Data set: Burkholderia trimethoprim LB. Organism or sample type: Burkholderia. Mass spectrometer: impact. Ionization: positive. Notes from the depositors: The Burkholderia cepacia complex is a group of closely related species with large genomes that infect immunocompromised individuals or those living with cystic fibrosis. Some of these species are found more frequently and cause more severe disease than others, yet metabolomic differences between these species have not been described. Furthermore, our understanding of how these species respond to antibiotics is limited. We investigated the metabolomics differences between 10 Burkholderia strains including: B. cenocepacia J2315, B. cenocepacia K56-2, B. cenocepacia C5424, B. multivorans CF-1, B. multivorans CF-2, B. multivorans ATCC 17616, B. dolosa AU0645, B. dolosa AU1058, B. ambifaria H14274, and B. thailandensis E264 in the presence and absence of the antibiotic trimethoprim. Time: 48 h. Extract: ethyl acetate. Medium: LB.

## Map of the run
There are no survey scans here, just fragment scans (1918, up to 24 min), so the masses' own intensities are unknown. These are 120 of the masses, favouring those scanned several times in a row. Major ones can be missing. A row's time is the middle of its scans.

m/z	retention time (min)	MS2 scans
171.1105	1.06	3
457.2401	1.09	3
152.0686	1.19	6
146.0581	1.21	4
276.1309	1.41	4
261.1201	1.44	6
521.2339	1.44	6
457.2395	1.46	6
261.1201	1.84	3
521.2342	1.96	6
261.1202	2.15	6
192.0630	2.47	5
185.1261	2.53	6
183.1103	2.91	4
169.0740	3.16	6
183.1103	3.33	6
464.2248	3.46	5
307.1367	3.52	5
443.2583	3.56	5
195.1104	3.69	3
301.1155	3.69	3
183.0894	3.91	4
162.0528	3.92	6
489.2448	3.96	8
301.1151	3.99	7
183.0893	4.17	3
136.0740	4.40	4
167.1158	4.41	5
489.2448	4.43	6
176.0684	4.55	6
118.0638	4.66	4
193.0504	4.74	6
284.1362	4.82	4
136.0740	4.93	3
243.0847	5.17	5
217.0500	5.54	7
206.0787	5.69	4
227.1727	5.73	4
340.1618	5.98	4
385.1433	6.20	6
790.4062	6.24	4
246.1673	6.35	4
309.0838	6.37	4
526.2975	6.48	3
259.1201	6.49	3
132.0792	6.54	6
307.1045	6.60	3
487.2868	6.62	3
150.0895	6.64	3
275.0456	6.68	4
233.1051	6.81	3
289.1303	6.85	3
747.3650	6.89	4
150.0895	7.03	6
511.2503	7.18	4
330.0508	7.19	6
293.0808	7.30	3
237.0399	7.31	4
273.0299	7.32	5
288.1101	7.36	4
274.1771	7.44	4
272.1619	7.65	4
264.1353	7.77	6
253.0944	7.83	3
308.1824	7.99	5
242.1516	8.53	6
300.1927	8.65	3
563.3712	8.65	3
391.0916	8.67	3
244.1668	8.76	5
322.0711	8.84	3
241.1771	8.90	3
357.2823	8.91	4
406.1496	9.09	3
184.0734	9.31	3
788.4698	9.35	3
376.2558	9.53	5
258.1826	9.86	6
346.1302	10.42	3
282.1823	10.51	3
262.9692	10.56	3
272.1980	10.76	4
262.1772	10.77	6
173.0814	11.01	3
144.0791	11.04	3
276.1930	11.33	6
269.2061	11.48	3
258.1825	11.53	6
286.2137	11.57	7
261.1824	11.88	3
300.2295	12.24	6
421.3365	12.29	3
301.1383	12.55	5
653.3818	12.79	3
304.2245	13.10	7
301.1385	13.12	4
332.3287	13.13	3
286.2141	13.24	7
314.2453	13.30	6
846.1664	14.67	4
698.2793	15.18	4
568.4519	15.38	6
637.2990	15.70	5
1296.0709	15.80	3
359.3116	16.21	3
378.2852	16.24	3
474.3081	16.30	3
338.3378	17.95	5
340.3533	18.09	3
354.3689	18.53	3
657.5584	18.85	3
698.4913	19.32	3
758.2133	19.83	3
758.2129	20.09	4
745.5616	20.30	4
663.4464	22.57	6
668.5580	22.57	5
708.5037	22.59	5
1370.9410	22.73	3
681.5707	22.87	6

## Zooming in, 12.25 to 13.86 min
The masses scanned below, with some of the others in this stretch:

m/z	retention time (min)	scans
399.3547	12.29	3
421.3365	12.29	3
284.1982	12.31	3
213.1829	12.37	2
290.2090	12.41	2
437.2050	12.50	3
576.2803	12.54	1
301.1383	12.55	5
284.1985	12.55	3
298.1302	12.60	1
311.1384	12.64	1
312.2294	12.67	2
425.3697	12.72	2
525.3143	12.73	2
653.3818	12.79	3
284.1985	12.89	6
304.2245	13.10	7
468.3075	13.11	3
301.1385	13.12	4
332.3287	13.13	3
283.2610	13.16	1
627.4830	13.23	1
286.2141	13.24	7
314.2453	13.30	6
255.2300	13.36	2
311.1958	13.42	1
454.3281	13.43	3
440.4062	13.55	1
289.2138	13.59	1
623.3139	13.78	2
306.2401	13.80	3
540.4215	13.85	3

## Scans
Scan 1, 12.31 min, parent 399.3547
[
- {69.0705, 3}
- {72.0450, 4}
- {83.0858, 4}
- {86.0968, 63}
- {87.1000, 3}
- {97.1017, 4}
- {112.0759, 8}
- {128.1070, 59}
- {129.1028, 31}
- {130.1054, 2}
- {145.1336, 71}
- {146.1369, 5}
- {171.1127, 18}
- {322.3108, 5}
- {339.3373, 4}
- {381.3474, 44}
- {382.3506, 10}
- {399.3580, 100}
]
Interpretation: C23H47N2O3+; most likely C23H46N2O3 as [M+H]+. No structure assigned. Estimated probability 0.99.
Chance of each structure for C23H46N2O3 [M+H]+:
  CCCCCCCCCCCCCCC(O)C(=O)NCCCCCNC(C)=O (in silico): 0.11
  CCCCCCCCCCCCCC(O)CC(=O)NCCCCCNC(C)=O (in silico): 0.07
  something else: 0.82
Peak assignments:
  399.3580 = precursor
  381.3474 = C23H45N2O2+ (H2O lost)
  339.3373 = C21H43N2O+ (C2H4O2 lost)
  322.3108 = C21H40NO+ (C2H7NO2 lost)
  171.1127 = C8H15N2O2+
  145.1336 = C7H17N2O+
  129.1028 = C6H13N2O+
  128.1070 = C7H14NO+
  112.0759 = C6H10NO+
  97.1017 = C7H13+
  86.0968 = C5H12N+
  83.0858 = C6H11+
  72.0450 = C3H6NO+
  69.0705 = C5H9+

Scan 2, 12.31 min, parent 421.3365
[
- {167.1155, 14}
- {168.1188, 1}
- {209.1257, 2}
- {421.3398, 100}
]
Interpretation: Elutes with scan 1, and together they fit one molecule, C23H46N2O3, as [M+H]+ there and [M+Na]+ here. So this ion is probably C23H46N2NaO3+.
Chance of each structure for C23H46N2O3 [M+Na]+:
  pendecamaine, CCCCCCCCCCCCCCCC(=O)NCCC[N+](C)(C)CC(=O)[O-]: 0.14
  CCCCCCCCCCCCCC(O)CC(=O)NCCCCCNC(C)=O (in silico): 0.03
  something else: 0.83
Peak assignments:
  421.3398 = precursor
  209.1257 = C9H18N2NaO2+
  167.1155 = C7H16N2NaO+

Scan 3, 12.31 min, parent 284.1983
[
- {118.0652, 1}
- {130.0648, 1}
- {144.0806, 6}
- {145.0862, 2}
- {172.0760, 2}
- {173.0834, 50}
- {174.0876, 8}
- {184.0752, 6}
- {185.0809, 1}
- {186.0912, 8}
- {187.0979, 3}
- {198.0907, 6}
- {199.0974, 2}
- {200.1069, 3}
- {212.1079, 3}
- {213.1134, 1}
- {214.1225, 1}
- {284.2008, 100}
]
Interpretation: [M+H]+ of C19H25NO; best candidate, uncertain: 3-methyl-2-[(E)-non-2-enyl]-1H-quinolin-4-one, CCCCCCC=CCc1[nH]c2ccccc2c(=O)c1C. Estimated probability 0.62. Likely class: Quinolines and derivatives.
Chance of each structure for C19H25NO [M+H]+:
  3-methyl-2-[(E)-non-2-enyl]-1H-quinolin-4-one, CCCCCCC=CCc1[nH]c2ccccc2c(=O)c1C: 0.62
  2-methyl-3-[(Z)-non-2-enyl]-1H-quinolin-4-one, CCCCCCC=CCc1c(C)[nH]c2ccccc2c1=O: 0.06
  something else: 0.32
Peak assignments:
  284.2008 = precursor
  200.1069 = C13H14NO+ (C6H12 lost)
  198.0907 = C13H12NO+ (C6H14 lost)
  186.0912 = C12H12NO+ (C7H14 lost)
  184.0752 = C12H10NO+ (C7H16 lost)
  173.0834 = C11H11NO+•
  172.0760 = C11H10NO+ (C8H16 lost)
  144.0806 = C10H10N+ (C9H16O lost)

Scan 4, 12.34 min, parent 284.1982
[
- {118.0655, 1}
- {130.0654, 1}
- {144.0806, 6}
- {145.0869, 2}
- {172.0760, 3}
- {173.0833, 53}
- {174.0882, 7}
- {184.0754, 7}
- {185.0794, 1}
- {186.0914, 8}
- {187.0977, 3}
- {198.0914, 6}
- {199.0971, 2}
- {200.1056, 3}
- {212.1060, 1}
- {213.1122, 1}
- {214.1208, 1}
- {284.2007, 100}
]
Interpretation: [M+H]+ of C19H25NO; best candidate, uncertain: 3-methyl-2-[(E)-non-2-enyl]-1H-quinolin-4-one, CCCCCCC=CCc1[nH]c2ccccc2c(=O)c1C. Estimated probability 0.62. Likely class: Quinolines and derivatives.
Chance of each structure for C19H25NO [M+H]+:
  3-methyl-2-[(E)-non-2-enyl]-1H-quinolin-4-one, CCCCCCC=CCc1[nH]c2ccccc2c(=O)c1C: 0.62
  2-methyl-3-[(Z)-non-2-enyl]-1H-quinolin-4-one, CCCCCCC=CCc1c(C)[nH]c2ccccc2c1=O: 0.06
  something else: 0.32
Peak assignments:
  284.2007 = precursor
  198.0914 = C13H12NO+ (C6H14 lost)
  186.0914 = C12H12NO+ (C7H14 lost)
  184.0754 = C12H10NO+ (C7H16 lost)
  173.0833 = C11H11NO+•
  172.0760 = C11H10NO+ (C8H16 lost)
  144.0806 = C10H10N+ (C9H16O lost)

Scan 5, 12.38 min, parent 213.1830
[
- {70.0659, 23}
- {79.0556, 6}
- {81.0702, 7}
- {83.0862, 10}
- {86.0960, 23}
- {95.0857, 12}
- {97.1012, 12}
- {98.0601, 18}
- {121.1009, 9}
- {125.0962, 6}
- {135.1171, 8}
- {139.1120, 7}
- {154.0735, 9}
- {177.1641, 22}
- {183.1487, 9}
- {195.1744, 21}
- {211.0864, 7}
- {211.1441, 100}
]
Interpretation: Precursor loses H2O to 195.1744, 2 H2O to 177.1641. Small ions: 139.1120 C9H15O+, 125.0962 C8H13O+, 97.1012 C7H13+.

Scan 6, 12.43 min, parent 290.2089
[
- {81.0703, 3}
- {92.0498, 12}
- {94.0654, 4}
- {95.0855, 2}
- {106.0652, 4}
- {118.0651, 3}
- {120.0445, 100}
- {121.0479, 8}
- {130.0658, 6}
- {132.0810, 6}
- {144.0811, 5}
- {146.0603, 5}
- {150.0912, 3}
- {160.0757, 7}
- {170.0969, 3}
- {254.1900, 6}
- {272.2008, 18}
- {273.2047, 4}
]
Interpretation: C18H28NO2+; most likely C18H27NO2 as [M+H]+. No structure assigned. Estimated probability 0.82.
Peak assignments:
  272.2008 = C18H26NO+ (H2O lost)
  254.1900 = C18H24N+ (2 H2O lost)
  160.0757 = C10H10NO+ (C8H18O lost)
  146.0603 = C9H8NO+ (C9H20O lost)
  144.0811 = C10H10N+ (C8H18O2 lost)
  132.0810 = C9H10N+ (C9H18O2 lost)
  130.0658 = C9H8N+ (C9H20O2 lost)
  120.0445 = C7H6NO+ (C11H22O lost)
  106.0652 = C7H8N+ (C11H20O2 lost)
  94.0654 = C6H8N+ (C12H20O2 lost)
  92.0498 = C6H6N+ (C12H22O2 lost)

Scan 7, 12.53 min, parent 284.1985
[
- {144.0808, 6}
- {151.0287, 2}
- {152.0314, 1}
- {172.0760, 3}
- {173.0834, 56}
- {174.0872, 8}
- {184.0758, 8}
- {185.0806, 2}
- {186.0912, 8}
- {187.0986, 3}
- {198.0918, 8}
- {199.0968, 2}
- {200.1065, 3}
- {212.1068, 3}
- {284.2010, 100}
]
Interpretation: [M+H]+ of C19H25NO; best candidate, uncertain: 3-methyl-2-[(E)-non-2-enyl]-1H-quinolin-4-one, CCCCCCC=CCc1[nH]c2ccccc2c(=O)c1C. Estimated probability 0.62. Likely class: Quinolines and derivatives.
Chance of each structure for C19H25NO [M+H]+:
  3-methyl-2-[(E)-non-2-enyl]-1H-quinolin-4-one, CCCCCCC=CCc1[nH]c2ccccc2c(=O)c1C: 0.62
  2-methyl-3-[(Z)-non-2-enyl]-1H-quinolin-4-one, CCCCCCC=CCc1c(C)[nH]c2ccccc2c1=O: 0.06
  something else: 0.32
Peak assignments:
  284.2010 = precursor
  212.1068 = C14H14NO+ (C5H12 lost)
  200.1065 = C13H14NO+ (C6H12 lost)
  198.0918 = C13H12NO+ (C6H14 lost)
  186.0912 = C12H12NO+ (C7H14 lost)
  184.0758 = C12H10NO+ (C7H16 lost)
  173.0834 = C11H11NO+•
  172.0760 = C11H10NO+ (C8H16 lost)
  144.0808 = C10H10N+ (C9H16O lost)

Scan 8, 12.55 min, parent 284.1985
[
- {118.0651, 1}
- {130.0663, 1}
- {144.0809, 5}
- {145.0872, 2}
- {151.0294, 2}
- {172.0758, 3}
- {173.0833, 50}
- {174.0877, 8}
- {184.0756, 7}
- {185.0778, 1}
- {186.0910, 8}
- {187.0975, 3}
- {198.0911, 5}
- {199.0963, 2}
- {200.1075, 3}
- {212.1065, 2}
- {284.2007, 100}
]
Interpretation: [M+H]+ of C19H25NO; best candidate, uncertain: 3-methyl-2-[(E)-non-2-enyl]-1H-quinolin-4-one, CCCCCCC=CCc1[nH]c2ccccc2c(=O)c1C. Estimated probability 0.62. Likely class: Quinolines and derivatives.
Chance of each structure for C19H25NO [M+H]+:
  3-methyl-2-[(E)-non-2-enyl]-1H-quinolin-4-one, CCCCCCC=CCc1[nH]c2ccccc2c(=O)c1C: 0.62
  2-methyl-3-[(Z)-non-2-enyl]-1H-quinolin-4-one, CCCCCCC=CCc1c(C)[nH]c2ccccc2c1=O: 0.06
  something else: 0.32
Peak assignments:
  284.2007 = precursor
  212.1065 = C14H14NO+ (C5H12 lost)
  200.1075 = C13H14NO+ (C6H12 lost)
  198.0911 = C13H12NO+ (C6H14 lost)
  186.0910 = C12H12NO+ (C7H14 lost)
  184.0756 = C12H10NO+ (C7H16 lost)
  173.0833 = C11H11NO+•
  172.0758 = C11H10NO+ (C8H16 lost)
  144.0809 = C10H10N+ (C9H16O lost)

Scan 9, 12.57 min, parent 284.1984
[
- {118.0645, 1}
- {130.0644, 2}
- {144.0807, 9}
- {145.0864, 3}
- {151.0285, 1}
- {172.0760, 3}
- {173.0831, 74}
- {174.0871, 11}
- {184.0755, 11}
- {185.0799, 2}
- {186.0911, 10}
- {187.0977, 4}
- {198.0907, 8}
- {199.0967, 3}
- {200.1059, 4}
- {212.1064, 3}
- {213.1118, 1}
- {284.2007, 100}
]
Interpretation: [M+H]+ of C19H25NO; best candidate, uncertain: 3-methyl-2-[(E)-non-2-enyl]-1H-quinolin-4-one, CCCCCCC=CCc1[nH]c2ccccc2c(=O)c1C. Estimated probability 0.62. Likely class: Quinolines and derivatives.
Chance of each structure for C19H25NO [M+H]+:
  3-methyl-2-[(E)-non-2-enyl]-1H-quinolin-4-one, CCCCCCC=CCc1[nH]c2ccccc2c(=O)c1C: 0.62
  2-methyl-3-[(Z)-non-2-enyl]-1H-quinolin-4-one, CCCCCCC=CCc1c(C)[nH]c2ccccc2c1=O: 0.06
  something else: 0.32
Peak assignments:
  284.2007 = precursor
  212.1064 = C14H14NO+ (C5H12 lost)
  200.1059 = C13H14NO+ (C6H12 lost)
  198.0907 = C13H12NO+ (C6H14 lost)
  186.0911 = C12H12NO+ (C7H14 lost)
  184.0755 = C12H10NO+ (C7H16 lost)
  173.0831 = C11H11NO+•
  172.0760 = C11H10NO+ (C8H16 lost)
  144.0807 = C10H10N+ (C9H16O lost)

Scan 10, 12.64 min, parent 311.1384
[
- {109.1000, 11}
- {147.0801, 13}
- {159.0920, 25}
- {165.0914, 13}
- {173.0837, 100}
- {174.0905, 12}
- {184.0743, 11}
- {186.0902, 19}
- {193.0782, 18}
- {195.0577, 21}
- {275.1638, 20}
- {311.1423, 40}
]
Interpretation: Precursor loses HCl to 275.1638. Small ions: 159.0920 C10H11N2+.

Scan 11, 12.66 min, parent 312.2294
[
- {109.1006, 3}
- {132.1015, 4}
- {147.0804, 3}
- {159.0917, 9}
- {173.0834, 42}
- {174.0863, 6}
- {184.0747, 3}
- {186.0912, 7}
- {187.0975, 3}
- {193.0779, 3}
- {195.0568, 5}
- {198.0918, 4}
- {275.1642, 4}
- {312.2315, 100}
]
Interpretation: C21H30NO+; most likely C21H29NO as [M+H]+. No structure assigned. Estimated probability 0.98. Likely class: Quinolines and derivatives.
Chance of each structure for C21H29NO [M+H]+:
  CCCCCCCCC=CCc1[nH]c2ccccc2c(=O)c1C: 0.28
  1-methyl-2-[(E)-undec-2-enyl]quinolin-4-one, CCCCCCCCC=CCc1cc(=O)c2ccccc2n1C: 0.24
  something else: 0.48
Peak assignments:
  312.2315 = precursor
  198.0918 = C13H12NO+ (C8H18 lost)
  186.0912 = C12H12NO+ (C9H18 lost)
  184.0747 = C12H10NO+ (C9H20 lost)
  173.0834 = C11H11NO+•
  147.0804 = C10H11O+ (C11H19N lost)
  109.1006 = C8H13+

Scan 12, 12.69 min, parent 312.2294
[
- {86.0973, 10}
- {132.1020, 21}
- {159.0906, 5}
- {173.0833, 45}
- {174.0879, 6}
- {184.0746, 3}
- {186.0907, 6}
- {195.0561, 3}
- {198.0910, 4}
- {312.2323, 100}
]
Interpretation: C21H30NO+; most likely C21H29NO as [M+H]+. No structure assigned. Estimated probability 0.92. Likely class: Quinolines and derivatives. A better scan would help confirm this.
Chance of each structure for C21H29NO [M+H]+:
  CCCCCCCCC=CCc1[nH]c2ccccc2c(=O)c1C: 0.25
  1-methyl-2-[(E)-undec-2-enyl]quinolin-4-one, CCCCCCCCC=CCc1cc(=O)c2ccccc2n1C: 0.22
  something else: 0.53
Peak assignments:
  312.2323 = precursor
  198.0910 = C13H12NO+ (C8H18 lost)
  186.0907 = C12H12NO+ (C9H18 lost)
  173.0833 = C11H11NO+•
  86.0973 = C5H12N+

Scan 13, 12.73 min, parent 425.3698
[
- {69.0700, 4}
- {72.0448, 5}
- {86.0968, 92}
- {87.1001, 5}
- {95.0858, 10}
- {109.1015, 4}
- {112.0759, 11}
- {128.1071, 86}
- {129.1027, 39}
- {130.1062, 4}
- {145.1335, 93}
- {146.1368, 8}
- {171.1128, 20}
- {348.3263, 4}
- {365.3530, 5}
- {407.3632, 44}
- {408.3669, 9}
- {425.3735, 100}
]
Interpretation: C25H49N2O3+; most likely C25H48N2O3 as [M+H]+. No structure assigned. Estimated probability 0.88.
Peak assignments:
  425.3735 = precursor
  407.3632 = C25H47N2O2+ (H2O lost)
  365.3530 = C23H45N2O+ (C2H4O2 lost)
  171.1128 = C8H15N2O2+
  145.1335 = C7H17N2O+
  129.1027 = C6H13N2O+
  128.1071 = C7H14NO+
  112.0759 = C6H10NO+
  95.0858 = C7H11+
  86.0968 = C5H12N+
  72.0448 = C3H6NO+
  69.0700 = C5H9+

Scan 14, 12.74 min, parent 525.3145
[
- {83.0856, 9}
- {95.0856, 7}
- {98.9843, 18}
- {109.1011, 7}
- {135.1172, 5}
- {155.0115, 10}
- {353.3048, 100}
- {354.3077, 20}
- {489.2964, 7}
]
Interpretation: C25H50O9P+; most likely C25H49O9P as [M+H]+. No structure assigned. Estimated probability 0.98. Likely class: Glycerophospholipids.
Peak assignments:
  489.2964 = C25H46O7P+ (2 H2O lost)
  353.3048 = C22H41O3+ (C3H9O6P lost)
  135.1172 = C10H15+
  109.1011 = C8H13+
  98.9843 = H4O4P+
  95.0856 = C7H11+
  83.0856 = C6H11+

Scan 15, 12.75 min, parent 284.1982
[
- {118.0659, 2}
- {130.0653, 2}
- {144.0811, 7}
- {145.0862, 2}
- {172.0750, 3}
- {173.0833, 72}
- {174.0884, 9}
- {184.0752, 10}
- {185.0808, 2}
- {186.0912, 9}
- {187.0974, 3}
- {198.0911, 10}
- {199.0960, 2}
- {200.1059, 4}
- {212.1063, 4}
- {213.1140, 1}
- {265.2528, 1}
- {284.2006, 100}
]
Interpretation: [M+H]+ of C19H25NO; best candidate, uncertain: 3-methyl-2-[(E)-non-2-enyl]-1H-quinolin-4-one, CCCCCCC=CCc1[nH]c2ccccc2c(=O)c1C. Estimated probability 0.62. Likely class: Quinolines and derivatives.
Chance of each structure for C19H25NO [M+H]+:
  3-methyl-2-[(E)-non-2-enyl]-1H-quinolin-4-one, CCCCCCC=CCc1[nH]c2ccccc2c(=O)c1C: 0.62
  2-methyl-3-[(Z)-non-2-enyl]-1H-quinolin-4-one, CCCCCCC=CCc1c(C)[nH]c2ccccc2c1=O: 0.06
  something else: 0.32
Peak assignments:
  284.2006 = precursor
  212.1063 = C14H14NO+ (C5H12 lost)
  200.1059 = C13H14NO+ (C6H12 lost)
  198.0911 = C13H12NO+ (C6H14 lost)
  186.0912 = C12H12NO+ (C7H14 lost)
  184.0752 = C12H10NO+ (C7H16 lost)
  173.0833 = C11H11NO+•
  172.0750 = C11H10NO+ (C8H16 lost)
  144.0811 = C10H10N+ (C9H16O lost)

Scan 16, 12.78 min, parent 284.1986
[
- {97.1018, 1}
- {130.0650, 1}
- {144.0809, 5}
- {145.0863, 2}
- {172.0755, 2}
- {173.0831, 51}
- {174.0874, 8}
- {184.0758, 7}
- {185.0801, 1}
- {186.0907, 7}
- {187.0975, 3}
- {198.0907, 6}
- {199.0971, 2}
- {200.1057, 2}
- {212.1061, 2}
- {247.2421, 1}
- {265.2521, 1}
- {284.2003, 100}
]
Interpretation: [M+H]+ of C19H25NO; best candidate, uncertain: 3-methyl-2-[(E)-non-2-enyl]-1H-quinolin-4-one, CCCCCCC=CCc1[nH]c2ccccc2c(=O)c1C. Estimated probability 0.62. Likely class: Quinolines and derivatives.
Chance of each structure for C19H25NO [M+H]+:
  3-methyl-2-[(E)-non-2-enyl]-1H-quinolin-4-one, CCCCCCC=CCc1[nH]c2ccccc2c(=O)c1C: 0.62
  2-methyl-3-[(Z)-non-2-enyl]-1H-quinolin-4-one, CCCCCCC=CCc1c(C)[nH]c2ccccc2c1=O: 0.06
  something else: 0.32
Peak assignments:
  284.2003 = precursor
  200.1057 = C13H14NO+ (C6H12 lost)
  198.0907 = C13H12NO+ (C6H14 lost)
  186.0907 = C12H12NO+ (C7H14 lost)
  184.0758 = C12H10NO+ (C7H16 lost)
  173.0831 = C11H11NO+•
  144.0809 = C10H10N+ (C9H16O lost)

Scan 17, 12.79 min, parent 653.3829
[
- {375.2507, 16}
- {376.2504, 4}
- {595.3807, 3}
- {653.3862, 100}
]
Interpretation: Tentative composition C32H59O13+. What was isolated is the M+2 isotope of that ion.

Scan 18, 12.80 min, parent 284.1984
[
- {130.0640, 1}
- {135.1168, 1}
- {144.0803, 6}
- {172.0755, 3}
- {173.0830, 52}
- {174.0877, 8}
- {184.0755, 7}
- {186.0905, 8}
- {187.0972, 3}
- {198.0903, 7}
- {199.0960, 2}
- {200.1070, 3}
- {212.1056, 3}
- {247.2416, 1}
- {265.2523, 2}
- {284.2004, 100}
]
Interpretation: [M+H]+ of C19H25NO; best candidate, uncertain: 3-methyl-2-[(E)-non-2-enyl]-1H-quinolin-4-one, CCCCCCC=CCc1[nH]c2ccccc2c(=O)c1C. Estimated probability 0.62. Likely class: Quinolines and derivatives.
Chance of each structure for C19H25NO [M+H]+:
  3-methyl-2-[(E)-non-2-enyl]-1H-quinolin-4-one, CCCCCCC=CCc1[nH]c2ccccc2c(=O)c1C: 0.62
  2-methyl-3-[(Z)-non-2-enyl]-1H-quinolin-4-one, CCCCCCC=CCc1c(C)[nH]c2ccccc2c1=O: 0.06
  something else: 0.32
Peak assignments:
  284.2004 = precursor
  200.1070 = C13H14NO+ (C6H12 lost)
  198.0903 = C13H12NO+ (C6H14 lost)
  186.0905 = C12H12NO+ (C7H14 lost)
  184.0755 = C12H10NO+ (C7H16 lost)
  173.0830 = C11H11NO+•
  172.0755 = C11H10NO+ (C8H16 lost)
  144.0803 = C10H10N+ (C9H16O lost)

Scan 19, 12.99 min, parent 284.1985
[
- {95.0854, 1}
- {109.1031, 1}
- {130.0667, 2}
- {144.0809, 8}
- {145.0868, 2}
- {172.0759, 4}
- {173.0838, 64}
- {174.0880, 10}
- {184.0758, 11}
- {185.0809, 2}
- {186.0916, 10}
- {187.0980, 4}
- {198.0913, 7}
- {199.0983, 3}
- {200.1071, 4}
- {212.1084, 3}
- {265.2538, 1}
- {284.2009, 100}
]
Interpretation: [M+H]+ of C19H25NO; best candidate, uncertain: 3-methyl-2-[(E)-non-2-enyl]-1H-quinolin-4-one, CCCCCCC=CCc1[nH]c2ccccc2c(=O)c1C. Estimated probability 0.62. Likely class: Quinolines and derivatives.
Chance of each structure for C19H25NO [M+H]+:
  3-methyl-2-[(E)-non-2-enyl]-1H-quinolin-4-one, CCCCCCC=CCc1[nH]c2ccccc2c(=O)c1C: 0.62
  2-methyl-3-[(Z)-non-2-enyl]-1H-quinolin-4-one, CCCCCCC=CCc1c(C)[nH]c2ccccc2c1=O: 0.06
  something else: 0.32
Peak assignments:
  284.2009 = precursor
  200.1071 = C13H14NO+ (C6H12 lost)
  198.0913 = C13H12NO+ (C6H14 lost)
  186.0916 = C12H12NO+ (C7H14 lost)
  184.0758 = C12H10NO+ (C7H16 lost)
  173.0838 = C11H11NO+•
  172.0759 = C11H10NO+ (C8H16 lost)
  144.0809 = C10H10N+ (C9H16O lost)

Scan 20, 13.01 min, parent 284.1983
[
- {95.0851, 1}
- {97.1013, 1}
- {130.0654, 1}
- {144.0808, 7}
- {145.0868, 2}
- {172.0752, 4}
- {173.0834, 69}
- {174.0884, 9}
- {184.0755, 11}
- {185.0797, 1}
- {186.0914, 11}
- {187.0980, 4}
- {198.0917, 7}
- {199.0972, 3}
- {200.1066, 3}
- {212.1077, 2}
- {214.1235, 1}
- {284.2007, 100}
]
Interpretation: [M+H]+ of C19H25NO; best candidate, uncertain: 3-methyl-2-[(E)-non-2-enyl]-1H-quinolin-4-one, CCCCCCC=CCc1[nH]c2ccccc2c(=O)c1C. Estimated probability 0.62. Likely class: Quinolines and derivatives.
Chance of each structure for C19H25NO [M+H]+:
  3-methyl-2-[(E)-non-2-enyl]-1H-quinolin-4-one, CCCCCCC=CCc1[nH]c2ccccc2c(=O)c1C: 0.62
  2-methyl-3-[(Z)-non-2-enyl]-1H-quinolin-4-one, CCCCCCC=CCc1c(C)[nH]c2ccccc2c1=O: 0.06
  something else: 0.32
Peak assignments:
  284.2007 = precursor
  200.1066 = C13H14NO+ (C6H12 lost)
  198.0917 = C13H12NO+ (C6H14 lost)
  186.0914 = C12H12NO+ (C7H14 lost)
  184.0755 = C12H10NO+ (C7H16 lost)
  173.0834 = C11H11NO+•
  172.0752 = C11H10NO+ (C8H16 lost)
  144.0808 = C10H10N+ (C9H16O lost)

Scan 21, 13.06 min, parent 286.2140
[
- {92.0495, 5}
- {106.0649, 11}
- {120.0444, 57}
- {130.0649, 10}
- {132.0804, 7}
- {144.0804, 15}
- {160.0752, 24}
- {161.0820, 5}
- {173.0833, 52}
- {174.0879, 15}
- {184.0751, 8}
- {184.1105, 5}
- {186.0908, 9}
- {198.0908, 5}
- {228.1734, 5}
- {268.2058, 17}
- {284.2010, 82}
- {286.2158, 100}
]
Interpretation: The ion is C19H28NO+. Estimated probability 1.00.
Peak assignments:
  286.2158 = precursor
  268.2058 = C19H26N+ (H2O lost)
  228.1734 = C16H22N+ (C3H6O lost)
  186.0908 = C12H12NO+ (C7H16 lost)
  173.0833 = C11H11NO+•
  160.0752 = C10H10NO+ (C9H18 lost)
  144.0804 = C10H10N+ (C9H18O lost)
  132.0804 = C9H10N+ (C10H18O lost)
  130.0649 = C9H8N+ (C10H20O lost)
  120.0444 = C7H6NO+ (C12H22 lost)
  106.0649 = C7H8N+ (C12H20O lost)
  92.0495 = C6H6N+ (C13H22O lost)

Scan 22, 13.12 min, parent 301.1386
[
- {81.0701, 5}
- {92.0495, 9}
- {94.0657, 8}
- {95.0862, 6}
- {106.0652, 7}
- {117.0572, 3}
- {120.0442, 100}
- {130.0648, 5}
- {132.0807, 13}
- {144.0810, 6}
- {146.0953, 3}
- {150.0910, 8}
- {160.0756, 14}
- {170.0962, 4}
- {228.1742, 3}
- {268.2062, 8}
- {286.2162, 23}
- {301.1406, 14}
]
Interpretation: Tentative composition C16H22NaO4+. A better scan would help confirm this. Much of the strong signal is not assigned to this ion.

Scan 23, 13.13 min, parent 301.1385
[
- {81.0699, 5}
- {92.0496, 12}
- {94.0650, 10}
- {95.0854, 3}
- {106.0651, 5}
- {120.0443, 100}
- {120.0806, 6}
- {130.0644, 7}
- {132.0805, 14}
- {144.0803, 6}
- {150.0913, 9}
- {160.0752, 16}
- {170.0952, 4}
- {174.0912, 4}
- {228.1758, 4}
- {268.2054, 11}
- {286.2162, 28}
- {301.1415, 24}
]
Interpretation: Tentative composition C16H22NaO4+. A better scan would help confirm this. Much of the strong signal is not assigned to this ion.

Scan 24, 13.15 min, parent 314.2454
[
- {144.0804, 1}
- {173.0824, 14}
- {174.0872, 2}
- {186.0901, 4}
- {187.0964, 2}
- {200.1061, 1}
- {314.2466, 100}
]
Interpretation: [M+H]+ of C21H31NO; a weak lead is 3-methyl-2-undecyl-1H-quinolin-4-one, CCCCCCCCCCCc1[nH]c2ccccc2c(=O)c1C or something close to it. Estimated probability 0.60. Likely class: Quinolines and derivatives. A better scan would help confirm this.
Peak assignments:
  314.2466 = precursor
  200.1061 = C13H14NO+ (C8H18 lost)
  186.0901 = C12H12NO+ (C9H20 lost)
  173.0824 = C11H11NO+•
  144.0804 = C10H10N+ (C11H22O lost)

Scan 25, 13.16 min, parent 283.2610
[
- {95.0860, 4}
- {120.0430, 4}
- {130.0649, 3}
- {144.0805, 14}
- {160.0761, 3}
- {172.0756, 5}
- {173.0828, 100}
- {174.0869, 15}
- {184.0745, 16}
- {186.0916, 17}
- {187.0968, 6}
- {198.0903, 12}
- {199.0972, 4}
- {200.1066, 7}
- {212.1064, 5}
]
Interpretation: Tentative composition C18H35O2+. A better scan would help confirm this. Much of the strong signal is not assigned to this ion.

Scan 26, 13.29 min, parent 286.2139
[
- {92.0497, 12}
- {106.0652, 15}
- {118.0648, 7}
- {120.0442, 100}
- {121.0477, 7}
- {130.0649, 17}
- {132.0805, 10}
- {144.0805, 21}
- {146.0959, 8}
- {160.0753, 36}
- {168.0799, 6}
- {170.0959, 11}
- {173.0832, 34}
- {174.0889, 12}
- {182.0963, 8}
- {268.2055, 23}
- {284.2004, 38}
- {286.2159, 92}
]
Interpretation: The ion is C19H28NO+. Estimated probability 1.00.
Peak assignments:
  286.2159 = precursor
  268.2055 = C19H26N+ (H2O lost)
  173.0832 = C11H11NO+•
  170.0959 = C12H12N+ (C7H16O lost)
  160.0753 = C10H10NO+ (C9H18 lost)
  146.0959 = C10H12N+ (C9H16O lost)
  144.0805 = C10H10N+ (C9H18O lost)
  132.0805 = C9H10N+ (C10H18O lost)
  130.0649 = C9H8N+ (C10H20O lost)
  120.0442 = C7H6NO+ (C12H22 lost)
  118.0648 = C8H8N+ (C11H20O lost)
  106.0652 = C7H8N+ (C12H20O lost)
  92.0497 = C6H6N+ (C13H22O lost)

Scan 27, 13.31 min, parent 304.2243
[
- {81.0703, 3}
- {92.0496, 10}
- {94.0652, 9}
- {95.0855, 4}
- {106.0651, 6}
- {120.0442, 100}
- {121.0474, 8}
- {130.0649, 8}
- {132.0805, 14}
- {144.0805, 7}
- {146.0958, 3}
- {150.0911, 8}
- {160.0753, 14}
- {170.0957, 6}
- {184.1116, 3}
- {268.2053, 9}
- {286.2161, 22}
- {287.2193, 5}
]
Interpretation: The ion is C19H30NO2+. Estimated probability 1.00. Likely class: Organooxygen compounds.
Peak assignments:
  286.2161 = C19H28NO+ (H2O lost)
  268.2053 = C19H26N+ (2 H2O lost)
  160.0753 = C10H10NO+ (C9H20O lost)
  150.0911 = C9H12NO+ (C10H18O lost)
  144.0805 = C10H10N+ (C9H20O2 lost)
  132.0805 = C9H10N+ (C10H20O2 lost)
  130.0649 = C9H8N+ (C10H22O2 lost)
  120.0442 = C7H6NO+ (C12H24O lost)
  106.0651 = C7H8N+ (C12H22O2 lost)
  95.0855 = C7H11+
  94.0652 = C6H8N+
  92.0496 = C6H6N+

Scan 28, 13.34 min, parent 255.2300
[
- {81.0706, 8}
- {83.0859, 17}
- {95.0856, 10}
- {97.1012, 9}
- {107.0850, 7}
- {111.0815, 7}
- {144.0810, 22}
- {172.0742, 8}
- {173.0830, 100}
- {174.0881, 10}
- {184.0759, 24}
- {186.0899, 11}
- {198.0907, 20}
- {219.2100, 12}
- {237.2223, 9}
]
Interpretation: C16H31O2+; most likely C16H30O2 as [M+H]+. No structure assigned. Much of the strong signal is not assigned to this ion.

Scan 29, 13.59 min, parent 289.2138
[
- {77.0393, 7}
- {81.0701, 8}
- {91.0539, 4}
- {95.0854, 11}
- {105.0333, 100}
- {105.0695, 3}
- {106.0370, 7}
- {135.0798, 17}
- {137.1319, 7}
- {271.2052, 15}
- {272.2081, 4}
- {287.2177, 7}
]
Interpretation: C19H29O2+; most likely C19H28O2 as [M+H]+. No structure assigned. Estimated probability 0.96.
Chance of each structure for C19H28O2 [M+H]+:
  2-methyl-1-phenyldodecane-1,3-dione, CCCCCCCCCC(=O)C(C)C(=O)c1ccccc1: 0.10
  something else: 0.90
Peak assignments:
  271.2052 = C19H27O+ (H2O lost)
  137.1319 = C10H17+ (C9H12O2 lost)
  135.0798 = C9H11O+ (C10H18O lost)
  105.0333 = C7H5O+ (C12H24O lost)
  95.0854 = C7H11+ (C12H18O2 lost)
  81.0701 = C6H9+
  77.0393 = C6H5+

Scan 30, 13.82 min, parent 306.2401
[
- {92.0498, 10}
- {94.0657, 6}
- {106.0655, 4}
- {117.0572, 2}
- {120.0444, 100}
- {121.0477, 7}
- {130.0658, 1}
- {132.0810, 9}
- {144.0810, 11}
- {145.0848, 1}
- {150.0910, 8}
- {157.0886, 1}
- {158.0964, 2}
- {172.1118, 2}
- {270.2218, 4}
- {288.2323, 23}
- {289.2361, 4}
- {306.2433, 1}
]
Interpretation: The ion is C19H32NO2+. Estimated probability 1.00.
Peak assignments:
  306.2433 = precursor
  288.2323 = C19H30NO+ (H2O lost)
  270.2218 = C19H28N+ (2 H2O lost)
  150.0910 = C9H12NO+ (C10H20O lost)
  144.0810 = C10H10N+
  132.0810 = C9H10N+ (C10H22O2 lost)
  120.0444 = C7H6NO+ (C12H26O lost)
  106.0655 = C7H8N+
  94.0657 = C6H8N+
  92.0498 = C6H6N+

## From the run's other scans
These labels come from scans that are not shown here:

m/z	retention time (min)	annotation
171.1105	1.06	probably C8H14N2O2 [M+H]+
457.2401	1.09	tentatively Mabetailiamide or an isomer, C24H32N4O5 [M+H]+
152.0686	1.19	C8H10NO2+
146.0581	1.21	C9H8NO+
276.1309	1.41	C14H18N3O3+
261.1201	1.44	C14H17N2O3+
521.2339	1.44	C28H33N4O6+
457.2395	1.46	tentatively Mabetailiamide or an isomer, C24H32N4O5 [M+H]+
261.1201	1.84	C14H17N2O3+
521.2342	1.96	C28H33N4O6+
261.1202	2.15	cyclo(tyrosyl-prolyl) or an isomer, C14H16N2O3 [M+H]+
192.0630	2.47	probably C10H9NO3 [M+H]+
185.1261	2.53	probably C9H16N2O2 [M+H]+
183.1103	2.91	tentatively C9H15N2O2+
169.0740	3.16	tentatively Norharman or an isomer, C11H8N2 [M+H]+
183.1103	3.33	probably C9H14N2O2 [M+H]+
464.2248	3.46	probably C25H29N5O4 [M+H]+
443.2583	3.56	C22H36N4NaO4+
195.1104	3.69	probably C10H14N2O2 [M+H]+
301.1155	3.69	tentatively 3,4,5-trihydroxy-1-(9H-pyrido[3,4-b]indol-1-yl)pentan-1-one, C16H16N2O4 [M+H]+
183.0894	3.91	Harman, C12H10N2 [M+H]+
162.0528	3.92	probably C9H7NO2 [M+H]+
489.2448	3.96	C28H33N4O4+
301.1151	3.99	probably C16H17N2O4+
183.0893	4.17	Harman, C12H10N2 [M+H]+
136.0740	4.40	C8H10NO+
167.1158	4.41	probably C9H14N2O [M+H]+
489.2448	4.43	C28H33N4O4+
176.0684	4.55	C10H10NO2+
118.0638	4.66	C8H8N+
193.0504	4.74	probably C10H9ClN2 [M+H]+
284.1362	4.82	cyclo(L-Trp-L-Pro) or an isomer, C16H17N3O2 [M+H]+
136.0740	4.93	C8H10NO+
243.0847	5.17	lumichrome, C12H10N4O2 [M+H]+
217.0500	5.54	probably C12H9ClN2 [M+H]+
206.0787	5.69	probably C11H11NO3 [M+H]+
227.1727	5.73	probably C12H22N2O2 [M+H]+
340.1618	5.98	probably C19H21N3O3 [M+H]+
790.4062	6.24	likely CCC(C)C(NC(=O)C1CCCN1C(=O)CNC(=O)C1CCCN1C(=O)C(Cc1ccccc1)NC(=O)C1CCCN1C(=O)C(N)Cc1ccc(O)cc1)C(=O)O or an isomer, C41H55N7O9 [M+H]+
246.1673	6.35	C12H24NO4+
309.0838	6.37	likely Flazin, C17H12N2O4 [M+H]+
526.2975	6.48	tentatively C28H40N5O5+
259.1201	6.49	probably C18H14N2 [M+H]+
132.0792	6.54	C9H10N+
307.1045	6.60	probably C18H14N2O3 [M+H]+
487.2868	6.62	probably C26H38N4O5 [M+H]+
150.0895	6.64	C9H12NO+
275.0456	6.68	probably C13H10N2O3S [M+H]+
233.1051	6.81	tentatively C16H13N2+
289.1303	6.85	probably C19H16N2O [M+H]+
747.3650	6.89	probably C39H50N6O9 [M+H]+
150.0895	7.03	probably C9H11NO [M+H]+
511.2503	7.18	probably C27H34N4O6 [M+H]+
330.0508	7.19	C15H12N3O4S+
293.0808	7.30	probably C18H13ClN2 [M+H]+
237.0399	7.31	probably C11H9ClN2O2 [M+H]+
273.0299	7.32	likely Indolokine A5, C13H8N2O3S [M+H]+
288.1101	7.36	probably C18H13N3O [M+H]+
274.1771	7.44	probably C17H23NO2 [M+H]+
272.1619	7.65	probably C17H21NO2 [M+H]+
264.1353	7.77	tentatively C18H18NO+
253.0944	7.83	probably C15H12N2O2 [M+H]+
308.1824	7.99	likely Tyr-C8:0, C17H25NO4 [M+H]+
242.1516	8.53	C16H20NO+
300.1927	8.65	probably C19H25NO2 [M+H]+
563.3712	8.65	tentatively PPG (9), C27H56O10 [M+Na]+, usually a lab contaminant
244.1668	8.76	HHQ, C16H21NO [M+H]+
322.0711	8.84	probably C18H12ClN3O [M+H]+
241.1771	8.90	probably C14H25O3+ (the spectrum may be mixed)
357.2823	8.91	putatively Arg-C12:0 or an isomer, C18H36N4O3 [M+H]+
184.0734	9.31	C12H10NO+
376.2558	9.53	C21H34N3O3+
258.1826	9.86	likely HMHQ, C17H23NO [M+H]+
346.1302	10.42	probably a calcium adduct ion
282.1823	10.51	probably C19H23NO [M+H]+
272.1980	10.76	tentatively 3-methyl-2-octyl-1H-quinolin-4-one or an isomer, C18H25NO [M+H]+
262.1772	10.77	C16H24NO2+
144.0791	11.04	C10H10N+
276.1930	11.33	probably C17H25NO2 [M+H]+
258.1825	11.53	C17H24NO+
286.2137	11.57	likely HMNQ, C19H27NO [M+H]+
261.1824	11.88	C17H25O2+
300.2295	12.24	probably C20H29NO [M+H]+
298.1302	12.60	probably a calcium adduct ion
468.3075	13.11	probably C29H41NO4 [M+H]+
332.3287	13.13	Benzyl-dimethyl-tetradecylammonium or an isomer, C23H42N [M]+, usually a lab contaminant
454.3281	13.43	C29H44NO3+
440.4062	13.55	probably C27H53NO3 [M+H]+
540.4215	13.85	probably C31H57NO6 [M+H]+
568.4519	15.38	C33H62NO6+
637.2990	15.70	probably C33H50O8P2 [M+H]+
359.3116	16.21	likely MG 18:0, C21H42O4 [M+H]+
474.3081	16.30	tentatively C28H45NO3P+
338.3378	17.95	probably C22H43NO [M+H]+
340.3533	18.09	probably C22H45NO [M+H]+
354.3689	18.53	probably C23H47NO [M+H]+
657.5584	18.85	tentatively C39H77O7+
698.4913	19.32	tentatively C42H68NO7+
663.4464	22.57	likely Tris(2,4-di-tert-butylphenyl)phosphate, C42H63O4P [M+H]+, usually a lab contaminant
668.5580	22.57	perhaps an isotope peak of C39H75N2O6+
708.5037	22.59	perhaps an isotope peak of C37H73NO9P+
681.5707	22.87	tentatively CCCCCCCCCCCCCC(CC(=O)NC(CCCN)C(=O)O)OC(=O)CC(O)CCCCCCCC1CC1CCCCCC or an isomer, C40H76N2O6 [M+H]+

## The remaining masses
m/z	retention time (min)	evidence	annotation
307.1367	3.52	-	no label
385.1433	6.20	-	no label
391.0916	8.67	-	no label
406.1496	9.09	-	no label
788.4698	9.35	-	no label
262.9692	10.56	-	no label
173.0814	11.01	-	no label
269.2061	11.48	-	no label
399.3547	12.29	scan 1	probably C23H46N2O3 [M+H]+
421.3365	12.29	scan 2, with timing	probably [M+Na]+ of the molecule that gives 399.3547 (C23H46N2O3)
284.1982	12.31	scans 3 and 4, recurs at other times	tentatively 3-methyl-2-[(E)-non-2-enyl]-1H-quinolin-4-one, C19H25NO [M+H]+ (perhaps background, or a peak's tail)
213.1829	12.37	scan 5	no label
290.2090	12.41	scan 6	probably C18H27NO2 [M+H]+
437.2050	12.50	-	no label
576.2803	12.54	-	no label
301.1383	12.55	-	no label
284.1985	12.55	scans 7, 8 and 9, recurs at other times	tentatively 3-methyl-2-[(E)-non-2-enyl]-1H-quinolin-4-one, C19H25NO [M+H]+ (perhaps background, or a peak's tail)
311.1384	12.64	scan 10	no label
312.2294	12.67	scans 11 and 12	probably C21H29NO [M+H]+
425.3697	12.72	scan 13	probably C25H48N2O3 [M+H]+
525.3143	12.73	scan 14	probably C25H49O9P [M+H]+
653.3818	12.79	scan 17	perhaps an isotope peak of C32H59O13+
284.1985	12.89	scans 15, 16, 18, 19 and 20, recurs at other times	tentatively 3-methyl-2-[(E)-non-2-enyl]-1H-quinolin-4-one, C19H25NO [M+H]+ (perhaps background, or a peak's tail)
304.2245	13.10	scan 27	C19H30NO2+
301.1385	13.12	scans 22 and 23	tentatively C16H22NaO4+ (the spectrum may be mixed)
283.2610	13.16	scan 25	tentatively C18H35O2+ (the spectrum may be mixed)
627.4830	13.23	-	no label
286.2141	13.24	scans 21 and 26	C19H28NO+
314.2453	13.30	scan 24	tentatively 3-methyl-2-undecyl-1H-quinolin-4-one or an isomer, C21H31NO [M+H]+
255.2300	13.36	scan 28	probably C16H30O2 [M+H]+ (the spectrum may be mixed)
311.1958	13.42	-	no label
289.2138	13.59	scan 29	probably C19H28O2 [M+H]+
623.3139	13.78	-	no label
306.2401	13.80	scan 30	C19H32NO2+
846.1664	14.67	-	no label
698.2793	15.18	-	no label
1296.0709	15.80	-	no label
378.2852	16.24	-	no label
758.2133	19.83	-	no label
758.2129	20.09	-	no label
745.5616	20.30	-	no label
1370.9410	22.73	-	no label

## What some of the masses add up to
- At 12.29 min, 2 masses probably come from one molecule, C23H46N2O3: 399.3547 [M+H]+ and 421.3365 [M+Na]+.